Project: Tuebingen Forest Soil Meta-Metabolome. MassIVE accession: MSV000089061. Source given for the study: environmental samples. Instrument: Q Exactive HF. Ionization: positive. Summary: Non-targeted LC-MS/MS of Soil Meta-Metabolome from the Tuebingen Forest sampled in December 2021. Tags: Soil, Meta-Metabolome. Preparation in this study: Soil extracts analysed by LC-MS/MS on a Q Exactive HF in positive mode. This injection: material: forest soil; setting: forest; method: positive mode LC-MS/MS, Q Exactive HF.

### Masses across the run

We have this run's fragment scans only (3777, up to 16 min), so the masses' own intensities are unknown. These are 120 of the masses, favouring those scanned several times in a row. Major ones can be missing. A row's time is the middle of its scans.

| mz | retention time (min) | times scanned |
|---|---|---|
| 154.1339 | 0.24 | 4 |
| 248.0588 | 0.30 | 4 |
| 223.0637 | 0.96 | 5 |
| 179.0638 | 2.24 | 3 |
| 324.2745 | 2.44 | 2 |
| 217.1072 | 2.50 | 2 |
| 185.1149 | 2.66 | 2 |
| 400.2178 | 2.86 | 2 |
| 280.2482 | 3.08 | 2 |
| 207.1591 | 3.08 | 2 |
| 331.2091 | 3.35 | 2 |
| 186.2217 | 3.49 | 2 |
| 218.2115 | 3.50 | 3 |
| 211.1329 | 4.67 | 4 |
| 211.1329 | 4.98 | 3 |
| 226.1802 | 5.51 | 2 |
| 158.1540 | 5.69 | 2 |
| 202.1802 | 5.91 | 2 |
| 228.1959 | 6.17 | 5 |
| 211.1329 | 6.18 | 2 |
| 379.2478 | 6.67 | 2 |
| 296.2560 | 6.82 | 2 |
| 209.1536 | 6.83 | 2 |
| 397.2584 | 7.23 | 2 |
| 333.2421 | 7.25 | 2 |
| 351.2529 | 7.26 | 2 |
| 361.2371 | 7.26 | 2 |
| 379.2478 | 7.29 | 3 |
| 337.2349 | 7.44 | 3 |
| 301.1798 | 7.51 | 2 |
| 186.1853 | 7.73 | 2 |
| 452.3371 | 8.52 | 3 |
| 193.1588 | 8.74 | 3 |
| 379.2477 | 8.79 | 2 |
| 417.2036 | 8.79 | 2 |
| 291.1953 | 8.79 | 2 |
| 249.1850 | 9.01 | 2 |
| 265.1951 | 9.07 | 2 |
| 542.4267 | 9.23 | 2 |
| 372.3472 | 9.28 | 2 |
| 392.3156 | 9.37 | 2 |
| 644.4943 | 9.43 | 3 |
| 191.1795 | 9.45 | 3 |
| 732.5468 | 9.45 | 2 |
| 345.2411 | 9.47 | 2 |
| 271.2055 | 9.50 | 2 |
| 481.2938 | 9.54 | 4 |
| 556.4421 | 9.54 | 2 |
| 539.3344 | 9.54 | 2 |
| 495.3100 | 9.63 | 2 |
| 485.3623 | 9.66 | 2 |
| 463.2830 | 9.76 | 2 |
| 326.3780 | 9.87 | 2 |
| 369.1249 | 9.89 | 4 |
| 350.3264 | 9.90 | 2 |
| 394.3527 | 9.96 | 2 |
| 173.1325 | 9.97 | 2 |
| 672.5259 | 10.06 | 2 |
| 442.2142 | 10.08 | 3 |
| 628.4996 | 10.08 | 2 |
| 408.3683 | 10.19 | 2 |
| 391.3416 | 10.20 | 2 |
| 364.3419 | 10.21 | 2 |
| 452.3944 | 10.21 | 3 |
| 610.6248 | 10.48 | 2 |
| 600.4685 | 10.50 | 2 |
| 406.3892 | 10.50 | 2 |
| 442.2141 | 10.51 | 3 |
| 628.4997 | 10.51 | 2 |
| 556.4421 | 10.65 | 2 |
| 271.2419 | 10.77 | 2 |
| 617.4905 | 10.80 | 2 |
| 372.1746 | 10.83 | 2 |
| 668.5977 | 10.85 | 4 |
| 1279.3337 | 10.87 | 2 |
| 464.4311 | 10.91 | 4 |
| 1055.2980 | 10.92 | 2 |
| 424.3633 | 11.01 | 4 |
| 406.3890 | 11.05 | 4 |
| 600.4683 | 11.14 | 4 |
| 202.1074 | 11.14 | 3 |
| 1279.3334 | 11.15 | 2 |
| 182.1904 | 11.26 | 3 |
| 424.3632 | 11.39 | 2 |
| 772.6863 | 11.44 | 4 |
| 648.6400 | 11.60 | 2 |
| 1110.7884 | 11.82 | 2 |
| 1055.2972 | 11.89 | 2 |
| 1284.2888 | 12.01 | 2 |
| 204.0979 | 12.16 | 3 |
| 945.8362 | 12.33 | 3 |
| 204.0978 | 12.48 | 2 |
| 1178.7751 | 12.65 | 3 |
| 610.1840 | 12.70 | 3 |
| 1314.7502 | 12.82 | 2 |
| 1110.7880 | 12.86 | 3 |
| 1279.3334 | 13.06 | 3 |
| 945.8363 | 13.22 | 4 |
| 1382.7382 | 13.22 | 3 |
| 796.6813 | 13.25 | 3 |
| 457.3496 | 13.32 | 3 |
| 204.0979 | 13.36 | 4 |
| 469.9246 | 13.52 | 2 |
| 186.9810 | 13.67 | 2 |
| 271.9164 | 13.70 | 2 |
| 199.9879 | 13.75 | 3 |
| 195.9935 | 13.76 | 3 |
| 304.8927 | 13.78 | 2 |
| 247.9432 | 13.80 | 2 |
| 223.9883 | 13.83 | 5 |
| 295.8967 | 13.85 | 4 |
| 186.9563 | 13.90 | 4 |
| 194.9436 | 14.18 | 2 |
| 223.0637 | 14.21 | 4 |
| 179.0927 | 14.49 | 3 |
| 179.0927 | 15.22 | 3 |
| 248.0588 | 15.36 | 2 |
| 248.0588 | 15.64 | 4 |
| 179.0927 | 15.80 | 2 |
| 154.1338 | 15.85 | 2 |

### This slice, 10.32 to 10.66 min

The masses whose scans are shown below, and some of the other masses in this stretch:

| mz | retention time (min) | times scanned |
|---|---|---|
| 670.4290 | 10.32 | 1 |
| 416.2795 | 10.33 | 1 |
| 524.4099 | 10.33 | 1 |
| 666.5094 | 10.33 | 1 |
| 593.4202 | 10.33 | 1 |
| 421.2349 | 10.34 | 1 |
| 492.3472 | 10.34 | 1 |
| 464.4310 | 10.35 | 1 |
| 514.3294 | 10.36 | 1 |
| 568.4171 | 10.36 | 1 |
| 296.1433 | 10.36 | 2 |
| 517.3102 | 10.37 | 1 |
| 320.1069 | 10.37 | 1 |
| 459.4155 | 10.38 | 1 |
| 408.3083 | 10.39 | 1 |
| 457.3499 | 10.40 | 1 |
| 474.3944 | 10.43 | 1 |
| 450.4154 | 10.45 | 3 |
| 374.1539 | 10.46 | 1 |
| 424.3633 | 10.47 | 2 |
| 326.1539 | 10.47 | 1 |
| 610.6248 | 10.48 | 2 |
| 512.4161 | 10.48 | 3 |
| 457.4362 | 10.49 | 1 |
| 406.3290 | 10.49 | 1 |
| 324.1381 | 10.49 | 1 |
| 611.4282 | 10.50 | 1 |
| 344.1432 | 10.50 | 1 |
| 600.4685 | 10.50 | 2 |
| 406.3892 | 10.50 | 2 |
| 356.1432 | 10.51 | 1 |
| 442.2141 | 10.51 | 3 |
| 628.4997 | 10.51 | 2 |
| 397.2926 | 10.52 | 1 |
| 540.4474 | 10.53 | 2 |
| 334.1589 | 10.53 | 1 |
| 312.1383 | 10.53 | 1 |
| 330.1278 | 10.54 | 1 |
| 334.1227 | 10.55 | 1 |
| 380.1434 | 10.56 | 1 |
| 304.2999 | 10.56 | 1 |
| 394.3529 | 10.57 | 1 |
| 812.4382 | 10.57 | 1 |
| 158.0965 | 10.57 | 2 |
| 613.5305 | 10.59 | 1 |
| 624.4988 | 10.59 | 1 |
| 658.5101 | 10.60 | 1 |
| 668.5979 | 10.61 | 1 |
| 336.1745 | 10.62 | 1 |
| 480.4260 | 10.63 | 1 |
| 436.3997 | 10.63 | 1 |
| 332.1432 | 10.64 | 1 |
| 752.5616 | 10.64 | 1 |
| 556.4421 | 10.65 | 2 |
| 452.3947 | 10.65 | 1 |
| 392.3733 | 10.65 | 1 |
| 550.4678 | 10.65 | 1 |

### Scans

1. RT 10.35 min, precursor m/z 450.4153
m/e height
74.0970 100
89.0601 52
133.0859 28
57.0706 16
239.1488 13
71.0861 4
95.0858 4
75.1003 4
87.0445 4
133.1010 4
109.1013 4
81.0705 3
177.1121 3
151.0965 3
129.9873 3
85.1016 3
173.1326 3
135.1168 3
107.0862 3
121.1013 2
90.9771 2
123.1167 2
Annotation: Ion formula probably C25H56NO5+. Confidence 0.66.
Peak assignments: 57.0706 C4H9+; 71.0861 C5H11+

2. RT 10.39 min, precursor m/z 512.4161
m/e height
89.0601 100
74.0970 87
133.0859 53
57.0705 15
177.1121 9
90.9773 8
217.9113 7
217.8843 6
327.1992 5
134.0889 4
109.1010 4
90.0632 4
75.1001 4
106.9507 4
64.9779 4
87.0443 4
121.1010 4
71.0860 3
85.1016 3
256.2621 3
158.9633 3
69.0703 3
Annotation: Ion formula probably C26H58NO8+. Confidence 0.89. Likely class: Organooxygen compounds.
Peak assignments: 57.0705 C4H9+; 89.0601 C4H9O2+; 133.0859 C6H13O3+; 177.1121 C8H17O4+

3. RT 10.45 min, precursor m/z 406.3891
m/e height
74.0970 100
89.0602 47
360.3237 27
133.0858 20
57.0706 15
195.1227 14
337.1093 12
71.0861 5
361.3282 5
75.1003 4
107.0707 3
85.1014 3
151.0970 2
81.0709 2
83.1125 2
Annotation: Ion formula probably C23H52NO4+. Confidence 0.78.
Peak assignments: 57.0706 C4H9+; 71.0861 C5H11+

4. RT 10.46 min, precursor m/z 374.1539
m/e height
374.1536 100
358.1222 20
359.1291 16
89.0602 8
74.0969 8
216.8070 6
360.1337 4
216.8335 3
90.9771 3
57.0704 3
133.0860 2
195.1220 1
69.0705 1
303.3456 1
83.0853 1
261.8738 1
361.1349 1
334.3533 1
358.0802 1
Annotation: Fragments with one fitting formula: 133.0860 C6H13O3+, 89.0602 C4H9O2+, 83.0853 C6H11+, 74.0969 C4H12N+, 57.0704 C4H9+.

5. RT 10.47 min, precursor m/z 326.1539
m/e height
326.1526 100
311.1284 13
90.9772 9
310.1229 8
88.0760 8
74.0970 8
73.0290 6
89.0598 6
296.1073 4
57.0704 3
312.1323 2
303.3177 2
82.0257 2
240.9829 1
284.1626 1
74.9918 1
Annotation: Fragments with one fitting formula: 89.0598 C4H9O2+, 88.0760 C4H10NO+, 74.0970 C4H12N+, 73.0290 C3H5O2+, 57.0704 C4H9+.

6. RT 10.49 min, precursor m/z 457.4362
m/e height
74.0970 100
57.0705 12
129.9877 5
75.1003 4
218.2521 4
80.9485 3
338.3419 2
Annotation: Ion formula probably C27H57N2O3+. A better scan would help confirm this. Confidence 0.69.
Peak assignments: 57.0705 C4H9+; 74.0970 C4H12N+

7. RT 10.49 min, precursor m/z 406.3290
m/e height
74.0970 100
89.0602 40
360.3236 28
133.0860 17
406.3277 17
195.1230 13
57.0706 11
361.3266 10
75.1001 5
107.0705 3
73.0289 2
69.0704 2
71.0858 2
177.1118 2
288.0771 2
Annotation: Ion formula probably C23H45NNaO3+. Confidence 0.53.
Peak assignments: 57.0706 C4H9+; 74.0970 C4H12N+; 360.3236 C22H43NNaO+; 406.3277 C23H45NNaO3+ precursor

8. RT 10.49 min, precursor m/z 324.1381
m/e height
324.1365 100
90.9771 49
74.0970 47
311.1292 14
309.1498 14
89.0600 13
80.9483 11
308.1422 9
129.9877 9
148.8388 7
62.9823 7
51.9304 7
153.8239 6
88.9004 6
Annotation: Fragments with one fitting formula: 89.0600 C4H9O2+, 74.0970 C4H12N+.

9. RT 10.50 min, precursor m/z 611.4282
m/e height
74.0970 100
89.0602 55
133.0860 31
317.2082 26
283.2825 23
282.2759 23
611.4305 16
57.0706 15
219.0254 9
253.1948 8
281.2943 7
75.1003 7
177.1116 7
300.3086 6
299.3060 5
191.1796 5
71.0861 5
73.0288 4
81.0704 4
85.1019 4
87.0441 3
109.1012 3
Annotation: Ion formula probably C36H60NaO6+. This ion alone may not settle the call. Much of the strong signal is not assigned to this ion.

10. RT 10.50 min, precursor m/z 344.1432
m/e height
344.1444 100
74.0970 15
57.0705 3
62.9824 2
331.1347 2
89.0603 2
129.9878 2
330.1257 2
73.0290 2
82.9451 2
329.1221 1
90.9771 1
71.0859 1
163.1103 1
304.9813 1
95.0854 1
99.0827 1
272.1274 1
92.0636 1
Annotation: Fragments with one fitting formula: 95.0854 C7H11+, 89.0603 C4H9O2+, 74.0970 C4H12N+, 73.0290 C3H5O2+, 71.0859 C5H11+, 57.0705 C4H9+. Candidate ion formulas, none certain: C18H22N3O2S+, score 0.30.

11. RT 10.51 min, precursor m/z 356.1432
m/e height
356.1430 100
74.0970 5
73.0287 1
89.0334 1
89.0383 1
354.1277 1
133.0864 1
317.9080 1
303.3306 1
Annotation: Fragments with one fitting formula: 133.0864 C6H13O3+, 89.0383 C7H5+, 74.0970 C4H12N+, 73.0287 C3H5O2+.

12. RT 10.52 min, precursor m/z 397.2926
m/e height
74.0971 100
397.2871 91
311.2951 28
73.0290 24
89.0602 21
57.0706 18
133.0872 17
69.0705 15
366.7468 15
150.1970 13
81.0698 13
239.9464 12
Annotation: Fragments with one fitting formula: 89.0602 C4H9O2+, 81.0698 C6H9+, 74.0971 C4H12N+, 73.0290 C3H5O2+, 69.0705 C5H9+.

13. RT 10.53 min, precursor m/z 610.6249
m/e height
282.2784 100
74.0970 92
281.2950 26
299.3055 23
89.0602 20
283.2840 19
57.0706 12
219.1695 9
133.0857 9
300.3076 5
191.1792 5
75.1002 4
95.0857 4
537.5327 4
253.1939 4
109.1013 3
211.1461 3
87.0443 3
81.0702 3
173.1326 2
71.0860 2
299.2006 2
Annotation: Fragments with one fitting formula: 89.0602 C4H9O2+, 74.0970 C4H12N+.

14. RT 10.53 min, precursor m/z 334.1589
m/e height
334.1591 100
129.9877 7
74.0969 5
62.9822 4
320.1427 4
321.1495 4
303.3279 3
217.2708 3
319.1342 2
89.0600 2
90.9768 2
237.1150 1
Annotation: Fragments with one fitting formula: 89.0600 C4H9O2+, 74.0969 C4H12N+.

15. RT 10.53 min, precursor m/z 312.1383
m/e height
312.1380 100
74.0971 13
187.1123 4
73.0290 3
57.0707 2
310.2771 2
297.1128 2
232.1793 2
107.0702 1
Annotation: Fragments with one fitting formula: 74.0971 C4H12N+. Candidate ion formulas, none certain: C22H18NO+, score 0.58; C14H22N3O3S+, score 0.10.

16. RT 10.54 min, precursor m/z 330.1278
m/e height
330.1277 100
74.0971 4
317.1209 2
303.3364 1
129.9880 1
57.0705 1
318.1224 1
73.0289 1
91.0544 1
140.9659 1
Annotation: Fragments with one fitting formula: 91.0544 C7H7+, 73.0289 C3H5O2+.

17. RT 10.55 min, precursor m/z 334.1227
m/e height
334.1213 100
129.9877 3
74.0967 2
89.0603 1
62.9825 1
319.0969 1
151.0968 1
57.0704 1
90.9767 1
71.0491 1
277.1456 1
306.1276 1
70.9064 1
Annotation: Precursor loses CO to 306.1276. Fragments with one fitting formula: 151.0968 C6H15O4+, 89.0603 C4H9O2+, 74.0967 C4H12N+, 71.0491 C4H7O+, 57.0704 C4H9+. Candidate ion formulas, none certain: C16H20N3O3S+, score 0.14.

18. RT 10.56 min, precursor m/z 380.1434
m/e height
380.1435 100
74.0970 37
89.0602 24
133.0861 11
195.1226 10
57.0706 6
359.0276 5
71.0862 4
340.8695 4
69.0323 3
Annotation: Fragments with one fitting formula: 133.0861 C6H13O3+, 89.0602 C4H9O2+, 74.0970 C4H12N+.

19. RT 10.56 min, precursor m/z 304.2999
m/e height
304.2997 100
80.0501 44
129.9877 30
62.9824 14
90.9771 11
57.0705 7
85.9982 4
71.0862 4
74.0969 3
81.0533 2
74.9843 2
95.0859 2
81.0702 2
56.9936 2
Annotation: Cetylpyridinium, CCCCCCCCCCCCCCCC[n+]1ccccc1 or a close isomer (C21H38N, [M]+).

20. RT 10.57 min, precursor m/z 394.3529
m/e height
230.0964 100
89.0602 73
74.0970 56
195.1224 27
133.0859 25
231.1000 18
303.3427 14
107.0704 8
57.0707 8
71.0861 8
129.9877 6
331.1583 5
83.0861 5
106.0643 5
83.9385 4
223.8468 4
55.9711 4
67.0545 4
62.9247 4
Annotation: Ion formula probably C21H48NO5+. Confidence 0.52.
Peak assignments: 57.0707 C4H9+; 67.0545 C5H7+; 71.0861 C5H11+; 83.0861 C6H11+; 107.0704 C4H11O3+; 195.1224 C8H19O5+

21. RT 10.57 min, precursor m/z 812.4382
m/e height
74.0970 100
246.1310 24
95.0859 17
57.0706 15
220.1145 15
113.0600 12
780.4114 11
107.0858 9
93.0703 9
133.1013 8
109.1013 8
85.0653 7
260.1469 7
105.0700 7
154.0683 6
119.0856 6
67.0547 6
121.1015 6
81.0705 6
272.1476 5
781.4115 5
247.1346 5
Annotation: Fragments with one fitting formula: 133.1013 C10H13+, 121.1015 C9H13+, 119.0856 C9H11+, 113.0600 C6H9O2+, 109.1013 C8H13+, 107.0858 C8H11+, 105.0700 C8H9+, 95.0859 C7H11+, 93.0703 C7H9+, 85.0653 C5H9O+, 81.0705 C6H9+, 74.0970 C4H12N+, 67.0547 C5H7+.

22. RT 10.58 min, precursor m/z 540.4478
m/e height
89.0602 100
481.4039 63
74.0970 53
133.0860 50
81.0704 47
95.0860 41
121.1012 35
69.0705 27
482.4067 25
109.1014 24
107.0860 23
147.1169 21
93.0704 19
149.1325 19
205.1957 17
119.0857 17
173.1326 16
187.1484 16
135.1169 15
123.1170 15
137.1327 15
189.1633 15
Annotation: The ion is C28H62NO8+. A better scan would help confirm this. Confidence 0.92.
Peak assignments: 69.0705 C5H9+; 81.0704 C6H9+; 93.0704 C7H9+; 95.0860 C7H11+; 107.0860 C8H11+; 109.1014 C8H13+; 119.0857 C9H11+; 121.1012 C9H13+; 123.1170 C9H15+; 135.1169 C10H15+; 137.1327 C10H17+; 147.1169 C11H15+; 149.1325 C11H17+; 173.1326 C13H17+; 187.1484 C14H19+; 189.1633 C14H21+; 205.1957 C15H25+

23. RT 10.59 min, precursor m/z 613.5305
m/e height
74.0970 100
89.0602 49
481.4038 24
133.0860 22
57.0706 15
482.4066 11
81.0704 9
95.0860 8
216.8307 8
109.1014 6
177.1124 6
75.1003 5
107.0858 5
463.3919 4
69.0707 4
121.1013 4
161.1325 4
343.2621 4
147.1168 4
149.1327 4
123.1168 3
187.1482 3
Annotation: Fragments with one fitting formula: 133.0860 C6H13O3+, 109.1014 C8H13+, 107.0858 C8H11+, 95.0860 C7H11+, 89.0602 C4H9O2+, 81.0704 C6H9+, 74.0970 C4H12N+.

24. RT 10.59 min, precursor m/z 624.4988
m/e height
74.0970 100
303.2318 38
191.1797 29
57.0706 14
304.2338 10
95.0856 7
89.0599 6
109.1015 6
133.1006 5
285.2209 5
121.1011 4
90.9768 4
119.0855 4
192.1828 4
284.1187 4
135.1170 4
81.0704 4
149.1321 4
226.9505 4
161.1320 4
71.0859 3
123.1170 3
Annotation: Ion formula probably C40H66NO4+. Confidence 0.79.
Peak assignments: 57.0706 C4H9+; 95.0856 C7H11+; 109.1015 C8H13+; 119.0855 C9H11+; 121.1011 C9H13+; 133.1006 C10H13+; 135.1170 C10H15+; 191.1797 C14H23+; 285.2209 C20H29O+; 303.2318 C20H31O2+

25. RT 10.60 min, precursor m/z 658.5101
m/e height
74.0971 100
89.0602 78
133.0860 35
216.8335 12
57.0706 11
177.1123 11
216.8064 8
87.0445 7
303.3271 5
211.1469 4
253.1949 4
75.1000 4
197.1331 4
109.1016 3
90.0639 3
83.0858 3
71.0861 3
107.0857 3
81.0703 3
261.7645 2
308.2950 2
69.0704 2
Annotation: Ion formula probably C33H72NO11+. This spectrum alone may not be enough to confirm it. Confidence 0.80.
Peak assignments: 57.0706 C4H9+; 87.0445 C4H7O2+; 89.0602 C4H9O2+; 133.0860 C6H13O3+; 177.1123 C8H17O4+

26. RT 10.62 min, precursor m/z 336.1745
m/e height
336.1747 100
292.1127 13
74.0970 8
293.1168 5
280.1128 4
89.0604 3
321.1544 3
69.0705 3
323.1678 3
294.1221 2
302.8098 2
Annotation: Precursor loses C4H8 to 280.1128. Fragments with one fitting formula: 74.0970 C4H12N+, 69.0705 C5H9+.

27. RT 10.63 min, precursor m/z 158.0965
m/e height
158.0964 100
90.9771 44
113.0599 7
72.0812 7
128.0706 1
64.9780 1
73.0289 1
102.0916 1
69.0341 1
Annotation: Ion formula probably C11H12N+. Possibly formed in the source.

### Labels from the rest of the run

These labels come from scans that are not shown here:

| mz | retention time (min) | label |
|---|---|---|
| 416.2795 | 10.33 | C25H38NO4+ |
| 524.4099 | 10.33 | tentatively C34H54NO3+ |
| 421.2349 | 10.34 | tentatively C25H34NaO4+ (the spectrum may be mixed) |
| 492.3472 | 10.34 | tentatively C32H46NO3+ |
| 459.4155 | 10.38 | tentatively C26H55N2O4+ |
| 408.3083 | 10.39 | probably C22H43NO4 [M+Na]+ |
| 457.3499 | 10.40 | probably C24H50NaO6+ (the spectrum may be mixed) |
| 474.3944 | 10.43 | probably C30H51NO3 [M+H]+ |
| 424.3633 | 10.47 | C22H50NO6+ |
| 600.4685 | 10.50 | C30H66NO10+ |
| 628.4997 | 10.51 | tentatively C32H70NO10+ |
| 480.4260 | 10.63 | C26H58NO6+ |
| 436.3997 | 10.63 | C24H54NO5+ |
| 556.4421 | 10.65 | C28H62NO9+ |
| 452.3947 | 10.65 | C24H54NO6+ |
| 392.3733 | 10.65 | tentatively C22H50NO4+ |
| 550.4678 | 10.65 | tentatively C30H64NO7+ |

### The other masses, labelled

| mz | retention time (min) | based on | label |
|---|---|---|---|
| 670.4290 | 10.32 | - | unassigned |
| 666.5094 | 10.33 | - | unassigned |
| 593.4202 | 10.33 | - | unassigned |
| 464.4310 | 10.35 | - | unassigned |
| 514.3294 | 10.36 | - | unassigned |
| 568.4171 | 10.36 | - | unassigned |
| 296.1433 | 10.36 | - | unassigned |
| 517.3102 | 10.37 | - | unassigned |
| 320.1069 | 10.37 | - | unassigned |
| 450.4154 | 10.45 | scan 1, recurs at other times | tentatively C25H56NO5+ (perhaps background, or a peak's tail) |
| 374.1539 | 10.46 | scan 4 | unassigned |
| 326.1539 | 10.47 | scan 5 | unassigned |
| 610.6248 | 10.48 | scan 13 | unassigned |
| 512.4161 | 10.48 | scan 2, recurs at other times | tentatively C26H58NO8+ (perhaps background, or a peak's tail) |
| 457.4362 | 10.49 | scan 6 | tentatively C27H57N2O3+ |
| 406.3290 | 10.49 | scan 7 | tentatively C23H45NNaO3+ |
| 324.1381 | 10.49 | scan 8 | unassigned |
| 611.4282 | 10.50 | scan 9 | tentatively C36H60NaO6+ (the spectrum may be mixed) |
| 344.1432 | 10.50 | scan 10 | unassigned |
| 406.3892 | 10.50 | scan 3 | tentatively C23H52NO4+ |
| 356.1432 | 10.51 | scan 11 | unassigned |
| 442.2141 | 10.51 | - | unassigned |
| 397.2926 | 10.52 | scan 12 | unassigned |
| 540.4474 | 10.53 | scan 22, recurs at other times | probably C28H62NO8+ (perhaps background, or a peak's tail) |
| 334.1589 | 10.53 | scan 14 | unassigned |
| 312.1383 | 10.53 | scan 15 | unassigned |
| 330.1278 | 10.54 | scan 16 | unassigned |
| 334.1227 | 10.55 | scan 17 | unassigned |
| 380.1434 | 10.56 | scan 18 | unassigned |
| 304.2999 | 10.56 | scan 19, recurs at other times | likely Cetylpyridinium or an isomer, C21H38N [M]+, usually a lab contaminant (perhaps background, or a peak's tail) |
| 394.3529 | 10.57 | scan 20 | tentatively C21H48NO5+ |
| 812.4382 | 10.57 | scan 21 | unassigned |
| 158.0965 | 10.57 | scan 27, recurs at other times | tentatively C11H12N+ (perhaps background, or a peak's tail) |
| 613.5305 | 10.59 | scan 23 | unassigned |
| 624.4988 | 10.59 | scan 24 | tentatively C40H66NO4+ |
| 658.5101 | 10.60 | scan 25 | tentatively C33H72NO11+ |
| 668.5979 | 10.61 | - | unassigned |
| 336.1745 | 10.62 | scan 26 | unassigned |
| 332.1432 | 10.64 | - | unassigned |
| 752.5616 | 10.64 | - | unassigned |